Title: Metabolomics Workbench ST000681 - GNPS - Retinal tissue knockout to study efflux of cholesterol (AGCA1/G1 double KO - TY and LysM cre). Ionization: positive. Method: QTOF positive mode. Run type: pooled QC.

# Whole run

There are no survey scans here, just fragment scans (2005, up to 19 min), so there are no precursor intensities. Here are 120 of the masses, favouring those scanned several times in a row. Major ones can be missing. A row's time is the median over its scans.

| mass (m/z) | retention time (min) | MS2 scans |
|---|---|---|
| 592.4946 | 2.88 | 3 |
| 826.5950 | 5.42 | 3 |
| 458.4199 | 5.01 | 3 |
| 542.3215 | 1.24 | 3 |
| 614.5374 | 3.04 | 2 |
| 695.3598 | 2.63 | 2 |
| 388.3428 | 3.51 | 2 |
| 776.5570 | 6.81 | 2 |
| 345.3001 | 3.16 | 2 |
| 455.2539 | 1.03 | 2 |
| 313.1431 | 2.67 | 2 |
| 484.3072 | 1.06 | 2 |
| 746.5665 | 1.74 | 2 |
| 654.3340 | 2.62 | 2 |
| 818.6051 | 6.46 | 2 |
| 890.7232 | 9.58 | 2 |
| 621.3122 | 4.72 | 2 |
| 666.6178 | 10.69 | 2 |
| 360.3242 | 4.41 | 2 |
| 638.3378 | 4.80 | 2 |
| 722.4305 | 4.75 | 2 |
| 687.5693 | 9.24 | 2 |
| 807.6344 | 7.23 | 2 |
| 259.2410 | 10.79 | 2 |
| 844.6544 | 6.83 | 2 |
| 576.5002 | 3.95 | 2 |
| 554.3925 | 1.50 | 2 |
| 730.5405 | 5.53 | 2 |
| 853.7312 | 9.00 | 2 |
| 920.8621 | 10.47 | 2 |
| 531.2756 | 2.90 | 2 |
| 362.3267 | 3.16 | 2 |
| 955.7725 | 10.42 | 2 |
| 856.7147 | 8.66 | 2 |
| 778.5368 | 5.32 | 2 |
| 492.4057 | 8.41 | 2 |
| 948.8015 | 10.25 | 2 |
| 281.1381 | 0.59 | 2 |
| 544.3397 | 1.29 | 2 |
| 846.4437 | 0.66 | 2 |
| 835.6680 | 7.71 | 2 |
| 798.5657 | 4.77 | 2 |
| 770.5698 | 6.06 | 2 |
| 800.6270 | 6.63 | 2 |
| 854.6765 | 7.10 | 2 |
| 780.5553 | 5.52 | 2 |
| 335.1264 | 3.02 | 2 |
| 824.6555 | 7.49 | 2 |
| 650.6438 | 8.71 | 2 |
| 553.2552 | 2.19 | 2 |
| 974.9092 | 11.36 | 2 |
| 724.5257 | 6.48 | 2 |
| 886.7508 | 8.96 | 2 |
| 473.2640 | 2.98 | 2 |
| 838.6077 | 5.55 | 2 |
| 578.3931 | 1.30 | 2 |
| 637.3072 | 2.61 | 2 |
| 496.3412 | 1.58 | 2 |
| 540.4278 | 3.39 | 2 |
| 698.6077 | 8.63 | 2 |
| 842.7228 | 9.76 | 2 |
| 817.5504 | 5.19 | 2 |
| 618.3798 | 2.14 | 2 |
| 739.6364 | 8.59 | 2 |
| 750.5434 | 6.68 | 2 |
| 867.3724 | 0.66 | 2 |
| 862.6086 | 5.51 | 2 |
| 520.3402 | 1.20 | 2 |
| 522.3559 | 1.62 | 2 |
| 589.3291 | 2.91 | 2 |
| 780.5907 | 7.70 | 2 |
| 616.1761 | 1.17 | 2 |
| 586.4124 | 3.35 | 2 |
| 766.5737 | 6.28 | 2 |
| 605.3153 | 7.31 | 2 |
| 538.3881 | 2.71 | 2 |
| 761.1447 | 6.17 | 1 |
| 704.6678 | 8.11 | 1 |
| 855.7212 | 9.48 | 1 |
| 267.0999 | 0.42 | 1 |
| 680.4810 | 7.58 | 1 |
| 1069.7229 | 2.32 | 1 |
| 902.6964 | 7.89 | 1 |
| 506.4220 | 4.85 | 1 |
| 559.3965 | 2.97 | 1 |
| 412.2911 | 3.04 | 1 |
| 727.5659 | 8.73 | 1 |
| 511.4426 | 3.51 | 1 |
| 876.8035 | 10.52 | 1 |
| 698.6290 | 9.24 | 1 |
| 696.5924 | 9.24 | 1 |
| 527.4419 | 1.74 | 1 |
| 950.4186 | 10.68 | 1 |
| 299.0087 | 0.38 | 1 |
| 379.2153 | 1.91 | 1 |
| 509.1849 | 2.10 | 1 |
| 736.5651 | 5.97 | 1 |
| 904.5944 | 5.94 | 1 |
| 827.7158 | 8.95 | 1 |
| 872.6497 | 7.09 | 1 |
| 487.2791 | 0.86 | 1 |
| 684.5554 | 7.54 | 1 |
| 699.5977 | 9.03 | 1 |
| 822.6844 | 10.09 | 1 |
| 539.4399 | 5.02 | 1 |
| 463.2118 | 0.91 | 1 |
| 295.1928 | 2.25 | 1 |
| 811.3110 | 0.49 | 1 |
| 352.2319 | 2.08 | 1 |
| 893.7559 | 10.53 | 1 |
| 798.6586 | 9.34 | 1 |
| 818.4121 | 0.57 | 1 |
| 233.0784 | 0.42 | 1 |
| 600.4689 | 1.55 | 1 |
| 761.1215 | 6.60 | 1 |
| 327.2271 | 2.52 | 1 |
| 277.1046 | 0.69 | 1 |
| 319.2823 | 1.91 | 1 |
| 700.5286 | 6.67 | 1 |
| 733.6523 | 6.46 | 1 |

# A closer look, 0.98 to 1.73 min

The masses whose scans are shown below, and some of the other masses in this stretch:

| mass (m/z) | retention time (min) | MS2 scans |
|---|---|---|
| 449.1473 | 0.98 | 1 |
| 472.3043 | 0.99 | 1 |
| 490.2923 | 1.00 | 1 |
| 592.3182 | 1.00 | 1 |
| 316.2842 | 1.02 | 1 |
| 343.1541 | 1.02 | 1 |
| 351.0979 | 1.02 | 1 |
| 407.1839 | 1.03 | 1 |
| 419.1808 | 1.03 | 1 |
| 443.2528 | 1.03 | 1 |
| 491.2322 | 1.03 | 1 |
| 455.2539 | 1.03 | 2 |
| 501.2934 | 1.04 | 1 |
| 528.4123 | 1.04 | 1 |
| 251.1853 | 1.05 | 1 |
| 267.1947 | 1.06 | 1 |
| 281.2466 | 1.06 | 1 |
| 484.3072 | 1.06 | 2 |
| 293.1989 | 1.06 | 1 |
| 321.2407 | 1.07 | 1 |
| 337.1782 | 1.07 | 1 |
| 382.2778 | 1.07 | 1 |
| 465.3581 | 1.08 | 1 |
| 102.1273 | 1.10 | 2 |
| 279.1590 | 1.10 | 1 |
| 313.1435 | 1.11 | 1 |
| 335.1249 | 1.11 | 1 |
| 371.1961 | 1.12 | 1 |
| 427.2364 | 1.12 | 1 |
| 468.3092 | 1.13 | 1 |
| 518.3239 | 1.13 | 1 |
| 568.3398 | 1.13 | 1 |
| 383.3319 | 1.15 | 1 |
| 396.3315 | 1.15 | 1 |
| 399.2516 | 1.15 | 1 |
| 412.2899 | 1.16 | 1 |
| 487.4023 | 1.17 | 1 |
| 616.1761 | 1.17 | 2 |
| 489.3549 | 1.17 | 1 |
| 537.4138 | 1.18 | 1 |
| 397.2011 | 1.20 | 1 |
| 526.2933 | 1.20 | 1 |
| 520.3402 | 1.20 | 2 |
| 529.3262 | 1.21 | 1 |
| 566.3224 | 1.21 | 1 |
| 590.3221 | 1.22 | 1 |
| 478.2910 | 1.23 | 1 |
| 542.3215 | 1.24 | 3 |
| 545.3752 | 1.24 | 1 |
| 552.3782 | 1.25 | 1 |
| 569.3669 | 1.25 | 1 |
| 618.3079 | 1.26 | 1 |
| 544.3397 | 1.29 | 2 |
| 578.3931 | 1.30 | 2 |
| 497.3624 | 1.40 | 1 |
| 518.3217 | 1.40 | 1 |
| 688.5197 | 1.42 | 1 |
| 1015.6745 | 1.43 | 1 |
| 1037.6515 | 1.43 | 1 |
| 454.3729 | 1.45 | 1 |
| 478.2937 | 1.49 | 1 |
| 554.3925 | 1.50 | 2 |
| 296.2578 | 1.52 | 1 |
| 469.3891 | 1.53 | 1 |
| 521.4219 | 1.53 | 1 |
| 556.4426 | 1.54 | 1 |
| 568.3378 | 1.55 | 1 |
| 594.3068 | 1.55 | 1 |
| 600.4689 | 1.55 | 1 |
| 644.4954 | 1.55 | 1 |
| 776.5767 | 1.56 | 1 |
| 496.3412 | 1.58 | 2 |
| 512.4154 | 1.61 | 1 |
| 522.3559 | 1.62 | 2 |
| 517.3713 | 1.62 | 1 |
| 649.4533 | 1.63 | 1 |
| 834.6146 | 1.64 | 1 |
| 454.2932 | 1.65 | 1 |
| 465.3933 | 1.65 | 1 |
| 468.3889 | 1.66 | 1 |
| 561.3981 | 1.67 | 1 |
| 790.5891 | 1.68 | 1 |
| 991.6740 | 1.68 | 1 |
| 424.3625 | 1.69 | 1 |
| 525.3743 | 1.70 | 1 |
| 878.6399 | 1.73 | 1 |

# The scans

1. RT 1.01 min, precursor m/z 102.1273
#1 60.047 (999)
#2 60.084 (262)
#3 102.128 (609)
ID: Tentative composition C6H16N+. Much of the strong signal is not assigned to this ion.

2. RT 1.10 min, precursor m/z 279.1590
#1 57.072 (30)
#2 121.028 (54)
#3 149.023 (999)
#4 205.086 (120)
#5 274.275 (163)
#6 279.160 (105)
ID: Tentatively Dibutyl phthalate, CCCCOC(=O)c1ccccc1C(=O)OCCCC or a related isomer (C16H22O4, [M+H]+). (p = 0.64). Class: Benzene and substituted derivatives.
Annotated peaks:
121.028 C7H5O2+ loss of C9H18O2
149.023 C8H5O3+ loss of C8H18O
205.086 C12H13O3+ loss of C4H10O
279.160 C16H23O4+ precursor

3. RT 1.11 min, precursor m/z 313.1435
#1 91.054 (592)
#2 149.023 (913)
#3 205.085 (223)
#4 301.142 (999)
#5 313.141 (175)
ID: The ion is C19H21O4+. (p = 1.00).
Annotated peaks:
91.054 C7H7+
149.023 C8H5O3+ loss of C11H16O
205.085 C12H13O3+ loss of C7H8O
313.141 C19H21O4+ precursor

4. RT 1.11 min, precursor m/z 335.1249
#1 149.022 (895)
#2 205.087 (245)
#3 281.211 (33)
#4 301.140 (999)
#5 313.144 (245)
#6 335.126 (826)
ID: The ion is C19H20NaO4+. This ion alone may not settle the call.

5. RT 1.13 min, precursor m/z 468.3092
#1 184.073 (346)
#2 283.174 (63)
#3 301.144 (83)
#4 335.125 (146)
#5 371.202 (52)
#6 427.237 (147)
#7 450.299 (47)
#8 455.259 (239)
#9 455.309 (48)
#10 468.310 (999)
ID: lysophosphatidylcholine; LPC 14:0; C22H46NO7P; [M+H]+.
Annotated peaks:
184.073 C5H15NO4P+
450.299 C22H45NO6P+ loss of H2O
468.310 C22H47NO7P+ precursor

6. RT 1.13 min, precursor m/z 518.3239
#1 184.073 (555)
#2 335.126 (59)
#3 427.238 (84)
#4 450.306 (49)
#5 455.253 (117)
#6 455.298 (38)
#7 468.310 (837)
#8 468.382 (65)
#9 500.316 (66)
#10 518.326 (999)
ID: Lipid: LPC 18:3 (C26H48NO7P, [M+H]+). The chain is known only by its carbons and double bonds.
Annotated peaks:
184.073 C5H15NO4P+
335.126 C14H24O7P+ loss of C12H25N
455.253 C24H40O6P+
468.310 C22H47NO7P+ loss of C4H2
500.316 C26H47NO6P+ loss of H2O
518.326 C26H49NO7P+ precursor

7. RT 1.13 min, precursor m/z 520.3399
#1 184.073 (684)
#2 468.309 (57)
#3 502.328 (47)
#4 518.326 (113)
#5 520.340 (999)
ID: Ion C26H51NO7P+, likely [M+H]+ of C26H50NO7P; structure open. (p = 0.82).
Annotated peaks:
184.073 C5H15NO4P+
468.309 C22H47NO7P+ loss of C4H4
502.328 C26H49NO6P+ loss of H2O
520.340 C26H51NO7P+ precursor

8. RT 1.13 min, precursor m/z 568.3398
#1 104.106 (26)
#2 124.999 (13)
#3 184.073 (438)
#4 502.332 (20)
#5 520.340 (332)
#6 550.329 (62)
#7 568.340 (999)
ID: Fragments are those of a lysophosphatidylcholine. Mass fits LPC 22:6, C30H50NO7P, as [M+H]+. Double-bond position and branching are not determined.
Annotated peaks:
104.106 C5H14NO+
184.073 C5H15NO4P+
502.332 C26H49NO6P+ loss of C4H2O
550.329 C30H49NO6P+ loss of H2O
568.340 C30H51NO7P+ precursor

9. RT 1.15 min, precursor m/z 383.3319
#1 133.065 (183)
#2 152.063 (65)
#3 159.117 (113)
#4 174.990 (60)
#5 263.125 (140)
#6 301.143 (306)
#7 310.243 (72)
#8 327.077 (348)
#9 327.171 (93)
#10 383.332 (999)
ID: Low-mass fragments fit 159.117 C12H15+. No confident formula. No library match.

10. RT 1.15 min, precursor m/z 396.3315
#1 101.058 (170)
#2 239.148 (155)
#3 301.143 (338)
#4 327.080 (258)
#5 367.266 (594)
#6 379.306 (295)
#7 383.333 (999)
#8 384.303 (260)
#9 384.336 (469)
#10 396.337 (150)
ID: Tentative composition C20H46NO6+. This spectrum alone may not be enough to confirm it. Much of the strong signal is not assigned to this ion.

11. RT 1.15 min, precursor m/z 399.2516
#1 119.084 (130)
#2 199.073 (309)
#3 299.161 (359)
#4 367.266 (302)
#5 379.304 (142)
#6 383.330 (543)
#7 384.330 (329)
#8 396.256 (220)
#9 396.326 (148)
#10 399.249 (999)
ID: Tentative composition C18H40O7P+.

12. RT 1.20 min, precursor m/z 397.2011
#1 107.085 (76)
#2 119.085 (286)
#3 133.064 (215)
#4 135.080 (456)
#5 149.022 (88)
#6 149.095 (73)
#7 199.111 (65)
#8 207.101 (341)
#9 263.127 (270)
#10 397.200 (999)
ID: Tentative composition C24H29O5+. (p = 0.58).
Structure candidates for C24H30O6 [M+H-H2O]+, most likely first:
Dimethyldibenzylidene sorbitol, Cc1ccc(C2OC3COC(c4ccc(C)c(C)c4)OC3C(C(O)CO)O2)cc1C: 0.10
Cc1cc(C)cc(C2OC3COC(c4cc(C)cc(C)c4)OC3C(C(O)CO)O2)c1: 0.03
other: 0.87
Annotated peaks:
107.085 C8H11+
119.085 C9H11+
133.064 C9H9O+
135.080 C9H11O+
149.022 C8H5O3+
199.111 C14H15O+ loss of C10H14O4
207.101 C12H15O3+ loss of C12H14O2
263.127 C15H19O4+ loss of C9H10O
397.200 C24H29O5+ precursor

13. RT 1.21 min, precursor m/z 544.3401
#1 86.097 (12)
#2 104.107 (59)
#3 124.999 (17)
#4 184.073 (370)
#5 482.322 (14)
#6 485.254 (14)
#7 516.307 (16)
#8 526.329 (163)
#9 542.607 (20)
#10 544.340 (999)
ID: Level 3: LPC 20:4 | C28H50NO7P | [M+H]+.
Annotated peaks:
104.107 C5H14NO+
124.999 C2H6O4P+
184.073 C5H15NO4P+
516.307 C26H47NO7P+ loss of C2H4
526.329 C28H49NO6P+ loss of H2O
544.340 C28H51NO7P+ precursor

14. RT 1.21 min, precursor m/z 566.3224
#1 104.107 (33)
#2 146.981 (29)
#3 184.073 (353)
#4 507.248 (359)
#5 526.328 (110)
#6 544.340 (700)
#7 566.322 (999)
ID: Elutes with scan 13, and together they fit one molecule, C28H50NO7P, as [M+H]+ there and [M+Na]+ here. The ion is then C28H50NNaO7P+.
Annotated peaks:
104.107 C5H14NO+
146.981 C2H5NaO4P+
507.248 C25H41NaO7P+ loss of C3H9N
566.322 C28H50NNaO7P+ precursor

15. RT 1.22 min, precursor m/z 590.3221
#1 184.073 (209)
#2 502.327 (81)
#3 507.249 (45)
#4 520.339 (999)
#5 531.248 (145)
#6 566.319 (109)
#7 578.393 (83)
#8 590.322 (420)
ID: Appears at about the same time as scan 8, and the two masses fit one molecule, C30H50NO7P, as [M+H]+ there and [M+Na]+ here. The ion is then C30H50NNaO7P+.

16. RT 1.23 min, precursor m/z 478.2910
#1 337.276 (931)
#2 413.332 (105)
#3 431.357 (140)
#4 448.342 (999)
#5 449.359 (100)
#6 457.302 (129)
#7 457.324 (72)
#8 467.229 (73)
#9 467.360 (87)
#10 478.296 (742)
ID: lysophosphatidylethanolamine; LPE 18:2; C23H44NO7P; [M+H]+.

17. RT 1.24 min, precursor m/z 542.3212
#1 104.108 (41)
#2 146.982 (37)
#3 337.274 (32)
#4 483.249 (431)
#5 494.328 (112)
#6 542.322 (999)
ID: Comes out with scan 7, and together they fit one molecule, C26H50NO7P, as [M+H]+ there and [M+Na]+ here. So this ion is probably C26H50NNaO7P+.
Annotated peaks:
104.108 C5H14NO+
146.982 C2H5NaO4P+
337.274 C21H37O3+
483.249 C23H41NaO7P+ loss of C3H9N
542.322 C26H50NNaO7P+ precursor

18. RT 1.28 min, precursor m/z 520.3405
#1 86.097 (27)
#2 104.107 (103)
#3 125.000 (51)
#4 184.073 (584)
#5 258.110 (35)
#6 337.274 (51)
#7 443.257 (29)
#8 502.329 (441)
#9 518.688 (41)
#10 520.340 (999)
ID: Lipid: LPC 18:2 (C26H50NO7P, [M+H]+).
Annotated peaks:
86.097 C5H12N+
104.107 C5H14NO+
125.000 C2H6O4P+
184.073 C5H15NO4P+
258.110 C8H21NO6P+
337.274 C21H37O3+ loss of C5H14NO4P
443.257 C23H40O6P+
502.329 C26H49NO6P+ loss of H2O
520.340 C26H51NO7P+ precursor

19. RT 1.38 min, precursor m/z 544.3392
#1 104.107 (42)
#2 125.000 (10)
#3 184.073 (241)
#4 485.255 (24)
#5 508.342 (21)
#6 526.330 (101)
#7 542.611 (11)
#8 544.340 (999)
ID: Level 3: LPC 20:4 | C28H50NO7P | [M+H]+.
Annotated peaks:
104.107 C5H14NO+
125.000 C2H6O4P+
184.073 C5H15NO4P+
526.330 C28H49NO6P+ loss of H2O
544.340 C28H51NO7P+ precursor

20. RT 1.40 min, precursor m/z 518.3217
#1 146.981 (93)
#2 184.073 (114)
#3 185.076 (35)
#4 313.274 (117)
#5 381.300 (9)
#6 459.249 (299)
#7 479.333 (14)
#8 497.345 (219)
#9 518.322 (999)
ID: A weak lead: LPC 16:0 or its isomer PC O-16:0, C24H50NO7P, [M+Na]+. (p = 0.66).
Annotated peaks:
146.981 C2H5NaO4P+
313.274 C19H37O3+
459.249 C21H41NaO7P+ loss of C3H9N
518.322 C24H50NNaO7P+ precursor

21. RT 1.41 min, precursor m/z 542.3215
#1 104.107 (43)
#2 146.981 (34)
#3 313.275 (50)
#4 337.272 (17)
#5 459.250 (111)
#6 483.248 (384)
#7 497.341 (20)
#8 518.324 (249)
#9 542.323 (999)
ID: Elutes with scan 18, and the two masses fit one molecule, C26H50NO7P, as [M+H]+ there and [M+Na]+ here. From this scan alone: A weak lead: LPC 20:5, C28H48NO7P, [M+H]+. (p = 0.56).
Annotated peaks:
104.107 C5H14NO+
313.275 C19H37O3+
337.272 C21H37O3+
459.250 C23H40O7P+ loss of C5H9N
483.248 C25H40O7P+ loss of C3H9N
542.323 C28H49NO7P+ precursor

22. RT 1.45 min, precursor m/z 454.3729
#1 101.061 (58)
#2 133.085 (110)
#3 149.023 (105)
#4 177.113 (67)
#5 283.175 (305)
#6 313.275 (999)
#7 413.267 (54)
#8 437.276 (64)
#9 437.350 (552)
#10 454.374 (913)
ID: Low-mass fragments fit 101.061 C5H9O2+. No confident formula. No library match.

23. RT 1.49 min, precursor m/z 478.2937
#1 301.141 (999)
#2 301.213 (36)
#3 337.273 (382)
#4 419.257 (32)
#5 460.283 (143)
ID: Fragments are those of a lysophosphatidylethanolamine. Mass fits LPE 18:2, C23H44NO7P, as [M+H]+.
Annotated peaks:
301.141 C11H26O7P+ loss of C12H19N
337.273 C21H37O3+ loss of C2H8NO4P
460.283 C23H43NO6P+ loss of H2O

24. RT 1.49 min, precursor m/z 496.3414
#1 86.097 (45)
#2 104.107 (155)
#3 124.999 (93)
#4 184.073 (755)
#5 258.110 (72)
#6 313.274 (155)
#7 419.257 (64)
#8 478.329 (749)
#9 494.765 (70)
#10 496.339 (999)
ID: LPC 16:0, C24H50NO7P, [M+H]+; lysophosphatidylcholine by its class-specific fragments.
Annotated peaks:
86.097 C5H12N+
104.107 C5H14NO+
124.999 C2H6O4P+
184.073 C5H15NO4P+
258.110 C8H21NO6P+
313.274 C19H37O3+ loss of C5H14NO4P
419.257 C21H40O6P+
478.329 C24H49NO6P+ loss of H2O
496.339 C24H51NO7P+ precursor

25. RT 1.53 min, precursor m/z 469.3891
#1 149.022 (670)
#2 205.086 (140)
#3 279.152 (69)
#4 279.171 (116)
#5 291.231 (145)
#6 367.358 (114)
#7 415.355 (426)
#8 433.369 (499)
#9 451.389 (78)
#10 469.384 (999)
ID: Precursor loses 2 H2O to 433.369, 3 H2O to 415.355. No confident formula. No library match.

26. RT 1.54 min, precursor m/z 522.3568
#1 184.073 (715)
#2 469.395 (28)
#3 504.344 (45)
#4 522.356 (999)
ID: The ion is C26H53NO7P+. (p = 1.00). Class: Glycerophospholipids.
Annotated peaks:
184.073 C5H15NO4P+
504.344 C26H51NO6P+ loss of H2O
522.356 C26H53NO7P+ precursor

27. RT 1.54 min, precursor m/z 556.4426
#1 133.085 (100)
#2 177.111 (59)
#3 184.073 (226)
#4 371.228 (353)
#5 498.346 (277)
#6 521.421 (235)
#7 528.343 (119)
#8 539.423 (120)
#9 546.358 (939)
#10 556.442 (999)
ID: The ion is C28H62NO9+.

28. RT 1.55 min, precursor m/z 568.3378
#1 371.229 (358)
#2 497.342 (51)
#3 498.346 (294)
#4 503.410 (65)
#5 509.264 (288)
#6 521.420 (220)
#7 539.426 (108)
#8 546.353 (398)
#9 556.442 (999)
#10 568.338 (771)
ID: Tentative composition C28H52NNaO7P+. Much of the strong signal is not assigned to this ion.

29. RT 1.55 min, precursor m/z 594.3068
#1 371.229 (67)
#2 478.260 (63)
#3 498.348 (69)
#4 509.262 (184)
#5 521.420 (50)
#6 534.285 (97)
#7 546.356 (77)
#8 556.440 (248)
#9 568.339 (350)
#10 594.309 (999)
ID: Precursor loses C2H4O2 to 534.285. No confident formula. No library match.

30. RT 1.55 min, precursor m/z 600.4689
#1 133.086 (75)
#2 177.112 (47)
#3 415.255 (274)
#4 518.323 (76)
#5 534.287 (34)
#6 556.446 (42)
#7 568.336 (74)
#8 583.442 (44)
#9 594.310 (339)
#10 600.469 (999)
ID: The ion is C30H66NO10+.

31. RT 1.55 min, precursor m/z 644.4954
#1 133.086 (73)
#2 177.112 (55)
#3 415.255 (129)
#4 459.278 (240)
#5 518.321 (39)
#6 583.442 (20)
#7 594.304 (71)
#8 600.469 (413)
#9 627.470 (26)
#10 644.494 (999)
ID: Ion C32H70NO11+, likely [M+NH4]+ of C32H66O11; structure open. (p = 0.79).
Structure candidates for C32H66O11 [M+NH4]+, most likely first:
CCCCCCCCCCCCOCCOCCOCCOCCOCCOCCOCCOCCOCCOCCO: 0.49
other: 0.51
Annotated peaks:
133.086 C6H13O3+
177.112 C8H17O4+
415.255 C18H39O10+
459.278 C20H43O11+ loss of C12H27N
583.442 C30H63O10+ loss of C2H7NO
627.470 C32H67O11+ loss of NH3
644.494 C32H70NO11+ precursor

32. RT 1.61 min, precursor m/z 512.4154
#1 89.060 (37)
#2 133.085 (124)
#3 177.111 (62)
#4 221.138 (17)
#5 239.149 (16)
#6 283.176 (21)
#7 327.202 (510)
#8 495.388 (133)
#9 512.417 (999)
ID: Ion C26H58NO8+, likely [M+NH4]+ of C26H54O8; structure open. (p = 0.97).
Structure candidates for C26H54O8 [M+NH4]+, most likely first:
Dodecylheptaglycol, CCCCCCCCCCCCOCCOCCOCCOCCOCCOCCOCCO: 0.18
CCCCCCCCCCC(C)OCCOCCOCCOCCOCCOCCOCCO (in silico): 0.07
CCCCCCCC(CCCC)OCCOCCOCCOCCOCCOCCOCCO: 0.06
other: 0.69
Annotated peaks:
89.060 C4H9O2+
133.085 C6H13O3+
177.111 C8H17O4+
283.176 C12H27O7+
327.202 C14H31O8+ loss of C12H27N
495.388 C26H55O8+ loss of NH3
512.417 C26H58NO8+ precursor

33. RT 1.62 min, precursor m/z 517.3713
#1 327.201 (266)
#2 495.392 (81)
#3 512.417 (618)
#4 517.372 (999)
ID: Elutes with scan 32, and together they fit one molecule, C26H54O8, as [M+NH4]+ there and [M+Na]+ here. The ion is then C26H54NaO8+.

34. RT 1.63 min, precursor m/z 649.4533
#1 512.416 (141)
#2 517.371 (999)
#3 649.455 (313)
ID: Comes out with scan 31, and together they fit one molecule, C32H66O11, as [M+NH4]+ there and [M+Na]+ here. So this ion is probably C32H66NaO11+.
Annotated peaks:
517.371 C26H54NaO8+ loss of C6H12O3
649.455 C32H66NaO11+ precursor

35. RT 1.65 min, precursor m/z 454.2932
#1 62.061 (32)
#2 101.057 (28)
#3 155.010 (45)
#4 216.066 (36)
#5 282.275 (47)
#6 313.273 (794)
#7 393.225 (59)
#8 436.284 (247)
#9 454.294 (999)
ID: Level 3: LPE 16:0 | C21H44NO7P | [M+H]+.
Annotated peaks:
155.010 C3H8O5P+
313.273 C19H37O3+ loss of C2H8NO4P
436.284 C21H43NO6P+ loss of H2O
454.294 C21H45NO7P+ precursor

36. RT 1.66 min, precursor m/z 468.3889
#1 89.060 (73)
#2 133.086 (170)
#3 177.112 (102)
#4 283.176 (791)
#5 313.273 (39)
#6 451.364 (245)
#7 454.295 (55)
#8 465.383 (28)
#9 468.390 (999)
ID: Ion C24H54NO7+, likely [M+NH4]+ of C24H50O7; structure open. (p = 0.98).
Structure candidates for C24H50O7 [M+NH4]+, most likely first:
Hexaethylene glycol monododecyl ether, CCCCCCCCCCCCOCCOCCOCCOCCOCCOCCO: 0.45
CCCCCCCCCCC(C)OCCOCCOCCOCCOCCOCCO (in silico): 0.04
CCCCCCCC(CCCC)OCCOCCOCCOCCOCCOCCO: 0.03
other: 0.48
Annotated peaks:
283.176 C12H27O7+ loss of C12H27N
451.364 C24H51O7+ loss of NH3
468.390 C24H54NO7+ precursor

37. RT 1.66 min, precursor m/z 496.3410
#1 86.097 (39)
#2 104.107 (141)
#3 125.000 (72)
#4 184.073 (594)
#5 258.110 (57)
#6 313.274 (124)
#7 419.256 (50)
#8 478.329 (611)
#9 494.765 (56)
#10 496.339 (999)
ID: lysophosphatidylcholine; LPC 16:0; C24H50NO7P; [M+H]+.
Annotated peaks:
86.097 C5H12N+
104.107 C5H14NO+
125.000 C2H6O4P+
184.073 C5H15NO4P+
258.110 C8H21NO6P+
313.274 C19H37O3+ loss of C5H14NO4P
419.256 C21H40O6P+
478.329 C24H49NO6P+ loss of H2O
496.339 C24H51NO7P+ precursor

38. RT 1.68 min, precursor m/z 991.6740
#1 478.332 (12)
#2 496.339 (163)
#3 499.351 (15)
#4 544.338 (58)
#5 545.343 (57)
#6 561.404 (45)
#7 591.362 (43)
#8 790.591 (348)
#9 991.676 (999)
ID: A weak lead: LPC 16:0, C24H50NO7P, [2M+H]+. This ion alone may not settle the call. (p = 0.68).
Annotated peaks:
790.591 C43H85NO9P+
991.676 C48H101N2O14P2+ precursor

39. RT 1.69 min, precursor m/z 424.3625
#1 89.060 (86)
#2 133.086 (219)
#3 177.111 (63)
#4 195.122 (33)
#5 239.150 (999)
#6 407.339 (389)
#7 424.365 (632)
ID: Likely Laureth-5, CCCCCCCCCCCCOCCOCCOCCOCCOCCO or a close isomer (C22H46O6, [M+NH4]+). (p = 0.78).
Annotated peaks:
239.150 C10H23O6+ loss of C12H27N
424.365 C22H50NO6+ precursor

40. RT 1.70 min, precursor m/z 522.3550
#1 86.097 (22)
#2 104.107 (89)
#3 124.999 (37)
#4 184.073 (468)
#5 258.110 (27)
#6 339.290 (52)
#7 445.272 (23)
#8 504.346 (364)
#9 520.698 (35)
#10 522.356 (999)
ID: LPC 18:1, C26H52NO7P, [M+H]+; lysophosphatidylcholine by its class-specific fragments.
Annotated peaks:
86.097 C5H12N+
104.107 C5H14NO+
124.999 C2H6O4P+
184.073 C5H15NO4P+
258.110 C8H21NO6P+
339.290 C21H39O3+ loss of C5H14NO4P
445.272 C23H42O6P+
504.346 C26H51NO6P+ loss of H2O
522.356 C26H53NO7P+ precursor

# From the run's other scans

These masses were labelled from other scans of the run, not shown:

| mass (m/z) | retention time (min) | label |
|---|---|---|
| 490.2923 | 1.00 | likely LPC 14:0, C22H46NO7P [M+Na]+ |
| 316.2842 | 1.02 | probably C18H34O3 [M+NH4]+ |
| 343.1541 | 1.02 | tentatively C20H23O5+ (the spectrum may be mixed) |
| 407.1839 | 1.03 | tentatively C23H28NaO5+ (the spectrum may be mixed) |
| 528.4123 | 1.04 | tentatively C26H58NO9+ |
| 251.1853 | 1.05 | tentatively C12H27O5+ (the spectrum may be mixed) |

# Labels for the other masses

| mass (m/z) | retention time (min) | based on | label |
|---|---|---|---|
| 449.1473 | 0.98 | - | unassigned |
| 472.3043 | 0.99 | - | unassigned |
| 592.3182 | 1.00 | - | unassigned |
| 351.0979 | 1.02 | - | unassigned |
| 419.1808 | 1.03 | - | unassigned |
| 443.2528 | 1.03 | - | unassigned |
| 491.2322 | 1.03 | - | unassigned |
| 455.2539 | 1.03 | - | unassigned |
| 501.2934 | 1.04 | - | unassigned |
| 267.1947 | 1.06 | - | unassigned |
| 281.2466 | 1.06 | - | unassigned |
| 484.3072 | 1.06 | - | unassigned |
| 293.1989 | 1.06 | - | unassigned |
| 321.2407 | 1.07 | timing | probably [M+Na]+ of the molecule that gives 316.2842 (C18H34O3) |
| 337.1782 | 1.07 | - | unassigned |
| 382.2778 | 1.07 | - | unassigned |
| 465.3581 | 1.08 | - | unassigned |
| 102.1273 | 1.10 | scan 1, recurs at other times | tentatively C6H16N+ (the spectrum may be mixed) (perhaps background, or a peak's tail) |
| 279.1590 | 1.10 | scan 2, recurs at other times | tentatively Dibutyl phthalate or an isomer, C16H22O4 [M+H]+, usually a lab contaminant (perhaps background, or a peak's tail) |
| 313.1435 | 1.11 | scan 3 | C19H21O4+ |
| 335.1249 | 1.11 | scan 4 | probably C19H20NaO4+ |
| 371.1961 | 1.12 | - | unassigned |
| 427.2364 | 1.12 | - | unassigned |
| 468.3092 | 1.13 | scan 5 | LPC 14:0, C22H46NO7P [M+H]+ |
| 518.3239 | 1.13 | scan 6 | LPC 18:3, C26H48NO7P [M+H]+ |
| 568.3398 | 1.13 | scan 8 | LPC 22:6, C30H50NO7P [M+H]+ |
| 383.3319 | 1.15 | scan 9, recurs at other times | unassigned (perhaps background, or a peak's tail) |
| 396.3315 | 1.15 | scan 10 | tentatively C20H46NO6+ (the spectrum may be mixed) |
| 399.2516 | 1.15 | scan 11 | tentatively C18H40O7P+ |
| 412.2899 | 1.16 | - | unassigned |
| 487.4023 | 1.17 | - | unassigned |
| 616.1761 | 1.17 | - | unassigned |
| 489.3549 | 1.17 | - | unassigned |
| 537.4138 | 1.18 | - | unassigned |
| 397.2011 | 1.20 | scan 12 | tentatively C24H29O5+ |
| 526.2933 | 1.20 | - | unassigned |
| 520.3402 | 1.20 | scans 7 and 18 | LPC 18:2, C26H50NO7P [M+H]+ |
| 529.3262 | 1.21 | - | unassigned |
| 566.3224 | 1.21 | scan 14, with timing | probably [M+Na]+ of the molecule that gives 544.3397 (LPC 20:4) |
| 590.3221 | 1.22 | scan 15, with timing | probably [M+Na]+ of the molecule that gives 568.3398 (LPC 22:6) |
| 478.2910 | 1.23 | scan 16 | LPE 18:2, C23H44NO7P [M+H]+ |
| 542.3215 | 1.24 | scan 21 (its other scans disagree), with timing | tentatively LPC 20:5, C28H48NO7P [M+H]+, though it may just be [M+Na]+ of the molecule that gives 520.3402 (LPC 18:2) |
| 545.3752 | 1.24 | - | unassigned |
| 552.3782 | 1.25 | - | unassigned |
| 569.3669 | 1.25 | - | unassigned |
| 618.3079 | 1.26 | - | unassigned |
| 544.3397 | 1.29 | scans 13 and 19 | LPC 20:4, C28H50NO7P [M+H]+ |
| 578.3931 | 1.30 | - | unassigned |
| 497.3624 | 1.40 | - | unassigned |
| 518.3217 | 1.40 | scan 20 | tentatively LPC 16:0 or its isomer PC O-16:0, C24H50NO7P [M+Na]+, often an added standard |
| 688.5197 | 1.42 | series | probably an ethoxylated polymer, one of a series with steps of C2H4O |
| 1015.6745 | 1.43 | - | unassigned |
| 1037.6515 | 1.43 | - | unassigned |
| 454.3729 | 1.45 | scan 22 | unassigned |
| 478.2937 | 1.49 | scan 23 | LPE 18:2, C23H44NO7P [M+H]+ |
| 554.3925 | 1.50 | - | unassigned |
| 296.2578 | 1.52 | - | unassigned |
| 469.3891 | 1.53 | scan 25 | unassigned |
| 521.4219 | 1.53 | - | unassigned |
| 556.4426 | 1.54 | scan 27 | probably C28H62NO9+, in a PEG-type series, so probably a contaminant |
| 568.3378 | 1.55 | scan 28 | tentatively C28H52NNaO7P+ (the spectrum may be mixed) |
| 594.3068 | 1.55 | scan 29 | unassigned |
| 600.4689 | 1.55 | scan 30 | probably C30H66NO10+, in a PEG-type series, so probably a contaminant |
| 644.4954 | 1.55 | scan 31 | probably C32H66O11 [M+NH4]+, in a PEG-type series, so probably a contaminant |
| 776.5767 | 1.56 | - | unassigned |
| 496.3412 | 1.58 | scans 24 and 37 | LPC 16:0, C24H50NO7P [M+H]+ |
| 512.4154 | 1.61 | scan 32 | probably C26H54O8 [M+NH4]+, in a PEG-type series, so probably a contaminant |
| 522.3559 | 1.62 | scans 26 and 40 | LPC 18:1, C26H52NO7P [M+H]+ |
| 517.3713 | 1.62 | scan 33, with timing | probably [M+Na]+ of the molecule that gives 512.4154 (C26H54O8), in a PEG-type series, so probably a contaminant |
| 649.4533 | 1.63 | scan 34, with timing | probably [M+Na]+ of the molecule that gives 644.4954 (C32H66O11), in a PEG-type series, so probably a contaminant |
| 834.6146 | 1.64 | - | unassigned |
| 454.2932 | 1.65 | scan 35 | LPE 16:0, C21H44NO7P [M+H]+ |
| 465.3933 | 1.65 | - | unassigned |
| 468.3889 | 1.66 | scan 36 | probably C24H50O7 [M+NH4]+, in a PEG-type series, so probably a contaminant |
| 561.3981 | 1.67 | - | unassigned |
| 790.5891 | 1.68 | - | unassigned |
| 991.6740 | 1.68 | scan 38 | tentatively LPC 16:0, C24H50NO7P [2M+H]+ |
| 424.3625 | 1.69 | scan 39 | likely Laureth-5 or an isomer, C22H46O6 [M+NH4]+, usually a lab contaminant |
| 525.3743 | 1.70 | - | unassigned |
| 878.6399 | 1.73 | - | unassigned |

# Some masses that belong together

- At 1.02 min, 2 masses probably come from one molecule, C18H34O3: 316.2842 [M+NH4]+ and 321.2407 [M+Na]+.
- At 1.13 min, 2 masses probably come from one molecule, LPC 22:6 (C30H50NO7P): 568.3398 [M+H]+ and 590.3221 [M+Na]+.
- At 1.29 min, 2 masses probably come from one molecule, LPC 20:4 (C28H50NO7P): 544.3397 [M+H]+ and 566.3224 [M+Na]+.
- At 1.55 min, 2 masses probably come from one molecule, C32H66O11, in a PEG-type series, so probably a contaminant: 644.4954 [M+NH4]+ and 649.4533 [M+Na]+.
- At 1.61 min, 2 masses probably come from one molecule, C26H54O8, in a PEG-type series, so probably a contaminant: 512.4154 [M+NH4]+ and 517.3713 [M+Na]+.